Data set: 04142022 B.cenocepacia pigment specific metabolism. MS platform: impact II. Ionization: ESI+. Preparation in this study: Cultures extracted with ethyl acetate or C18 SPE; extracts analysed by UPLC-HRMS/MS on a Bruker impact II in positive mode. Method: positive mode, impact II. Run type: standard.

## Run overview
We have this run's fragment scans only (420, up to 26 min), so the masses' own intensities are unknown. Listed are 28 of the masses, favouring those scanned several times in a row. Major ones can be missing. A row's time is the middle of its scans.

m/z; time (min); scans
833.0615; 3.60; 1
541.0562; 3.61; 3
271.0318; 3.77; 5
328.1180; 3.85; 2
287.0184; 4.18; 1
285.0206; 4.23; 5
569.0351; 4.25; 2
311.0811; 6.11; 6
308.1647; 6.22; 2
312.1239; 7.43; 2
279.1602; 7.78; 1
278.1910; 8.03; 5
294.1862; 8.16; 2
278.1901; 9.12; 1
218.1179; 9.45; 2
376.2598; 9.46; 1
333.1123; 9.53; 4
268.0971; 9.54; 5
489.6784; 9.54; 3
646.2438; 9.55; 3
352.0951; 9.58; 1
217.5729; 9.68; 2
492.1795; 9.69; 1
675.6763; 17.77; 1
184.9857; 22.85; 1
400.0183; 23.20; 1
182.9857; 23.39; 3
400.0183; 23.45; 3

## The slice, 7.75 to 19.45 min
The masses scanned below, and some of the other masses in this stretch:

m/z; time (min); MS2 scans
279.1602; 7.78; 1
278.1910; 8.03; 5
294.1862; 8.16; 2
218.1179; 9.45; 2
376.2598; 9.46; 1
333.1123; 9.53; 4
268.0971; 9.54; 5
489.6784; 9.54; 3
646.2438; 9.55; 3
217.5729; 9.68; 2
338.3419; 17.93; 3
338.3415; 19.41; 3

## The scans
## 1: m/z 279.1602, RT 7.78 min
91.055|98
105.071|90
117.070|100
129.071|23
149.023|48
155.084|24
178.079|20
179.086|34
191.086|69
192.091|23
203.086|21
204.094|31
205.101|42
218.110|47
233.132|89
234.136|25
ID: Ion formula probably C16H23O4+. This spectrum alone may not be enough to confirm it.
Annotated peaks:
91.055 C7H7+ (C9H16O4 lost)
105.071 C8H9+ (C8H14O4 lost)
117.070 C9H9+ (C7H14O4 lost)
129.071 C10H9+ (C6H14O4 lost)
149.023 C8H5O3+ (C8H18O lost)
179.086 C14H11+
191.086 C15H11+
Structure candidates for C16H22O4 [M+H]+, most likely first:
Dibutyl phthalate, CCCCOC(=O)c1ccccc1C(=O)OCCCC (19%)
Diisobutyl phthalate, CC(C)COC(=O)c1ccccc1C(=O)OCC(C)C (4%)
Octyl hydrogen phthalate, CCCCCCCCOC(=O)c1ccccc1C(=O)O (3%)
MEHP, CCCCC(CC)COC(=O)c1ccccc1C(=O)O (3%)
none of these (71%)

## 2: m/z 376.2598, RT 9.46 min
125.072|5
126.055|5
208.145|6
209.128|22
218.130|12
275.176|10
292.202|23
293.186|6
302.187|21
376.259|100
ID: [M+H]+ of C21H33N3O3, probably CC(C)(C)C(=O)Nc1cc(NC(=O)C(C)(C)C)cc(NC(=O)C(C)(C)C)c1. Likely class: Benzene and substituted derivatives.
Annotated peaks:
125.072 C6H9N2O+
126.055 C6H8NO2+
208.145 C11H18N3O+ (C10H16O2 lost)
209.128 C11H17N2O2+ (C10H17NO lost)
275.176 C16H23N2O2+ (piece *c1cc(NC(=O)C(C)(C)C)cc(NC(=O)C(C)(C)C)c1)
292.202 C16H26N3O2+ (piece *Nc1cc(NC(=O)C(C)(C)C)cc(NC(=O)C(C)(C)C)c1)
293.186 C16H25N2O3+ (C5H9N lost)
376.259 C21H34N3O3+ (precursor)
Structure candidates for C21H33N3O3 [M+H]+, most likely first:
CC(C)(C)C(=O)Nc1cc(NC(=O)C(C)(C)C)cc(NC(=O)C(C)(C)C)c1 (70%)
none of these (30%)

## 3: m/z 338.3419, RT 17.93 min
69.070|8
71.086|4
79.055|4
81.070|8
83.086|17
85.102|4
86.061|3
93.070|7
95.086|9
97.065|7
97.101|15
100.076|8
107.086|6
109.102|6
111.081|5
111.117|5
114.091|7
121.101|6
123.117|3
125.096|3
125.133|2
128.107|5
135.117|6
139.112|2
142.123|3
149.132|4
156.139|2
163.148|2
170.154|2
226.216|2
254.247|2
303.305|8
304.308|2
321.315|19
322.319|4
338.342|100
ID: C22H44NO+; most likely C22H43NO as [M+H]+. No structure assigned. Likely class: Fatty Acyls.
Annotated peaks:
69.070 C5H9+
71.086 C5H11+
79.055 C6H7+
81.070 C6H9+
83.086 C6H11+
85.102 C6H13+
86.061 C4H8NO+
93.070 C7H9+
95.086 C7H11+
97.065 C6H9O+
97.101 C7H13+
100.076 C5H10NO+
107.086 C8H11+
109.102 C8H13+
111.081 C7H11O+
111.117 C8H15+
114.091 C6H12NO+
121.101 C9H13+
123.117 C9H15+
125.096 C8H13O+
125.133 C9H17+
128.107 C7H14NO+
135.117 C10H15+
139.112 C9H15O+ (C13H29N lost)
142.123 C8H16NO+ (C14H28 lost)
149.132 C11H17+
156.139 C9H18NO+ (C13H26 lost)
163.148 C12H19+
170.154 C10H20NO+ (C12H24 lost)
226.216 C14H28NO+ (C8H16 lost)
254.247 C16H32NO+ (C6H12 lost)
303.305 C22H39+ (H2O + NH3 lost)
321.315 C22H41O+ (NH3 lost)
338.342 C22H44NO+ (precursor)

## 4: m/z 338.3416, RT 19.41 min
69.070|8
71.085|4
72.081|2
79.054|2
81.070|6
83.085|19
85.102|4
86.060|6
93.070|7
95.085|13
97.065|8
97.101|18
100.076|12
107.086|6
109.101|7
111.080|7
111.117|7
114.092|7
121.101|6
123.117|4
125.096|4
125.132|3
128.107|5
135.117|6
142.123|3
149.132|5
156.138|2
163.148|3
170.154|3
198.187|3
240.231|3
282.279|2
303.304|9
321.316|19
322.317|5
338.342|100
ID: C22H44NO+; most likely C22H43NO as [M+H]+. No structure assigned. Likely class: Fatty Acyls.
Annotated peaks:
69.070 C5H9+
71.085 C5H11+
72.081 C4H10N+
79.054 C6H7+
81.070 C6H9+
83.085 C6H11+
85.102 C6H13+
86.060 C4H8NO+
93.070 C7H9+
95.085 C7H11+
97.065 C6H9O+
97.101 C7H13+
100.076 C5H10NO+
107.086 C8H11+
109.101 C8H13+
111.080 C7H11O+
111.117 C8H15+
114.092 C6H12NO+
121.101 C9H13+
123.117 C9H15+
125.096 C8H13O+
125.132 C9H17+
128.107 C7H14NO+
135.117 C10H15+
142.123 C8H16NO+ (C14H28 lost)
149.132 C11H17+
156.138 C9H18NO+ (C13H26 lost)
163.148 C12H19+
170.154 C10H20NO+ (C12H24 lost)
198.187 C12H24NO+ (C10H20 lost)
240.231 C15H30NO+ (C7H14 lost)
282.279 C18H36NO+ (C4H8 lost)
303.304 C22H39+ (H2O + NH3 lost)
321.316 C22H41O+ (NH3 lost)
338.342 C22H44NO+ (precursor)

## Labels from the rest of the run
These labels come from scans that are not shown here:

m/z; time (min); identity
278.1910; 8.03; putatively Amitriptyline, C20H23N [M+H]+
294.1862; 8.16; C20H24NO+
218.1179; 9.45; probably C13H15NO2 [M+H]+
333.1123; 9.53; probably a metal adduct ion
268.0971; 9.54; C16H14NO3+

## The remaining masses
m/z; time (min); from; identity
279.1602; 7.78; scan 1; tentatively C16H23O4+
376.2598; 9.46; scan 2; likely CC(C)(C)C(=O)Nc1cc(NC(=O)C(C)(C)C)cc(NC(=O)C(C)(C)C)c1, C21H33N3O3 [M+H]+, usually a lab contaminant
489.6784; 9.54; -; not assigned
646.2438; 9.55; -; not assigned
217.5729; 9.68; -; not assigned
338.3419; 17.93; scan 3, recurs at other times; probably C22H43NO [M+H]+ (perhaps background, or a peak's tail)
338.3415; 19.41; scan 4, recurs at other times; probably C22H43NO [M+H]+ (perhaps background, or a peak's tail)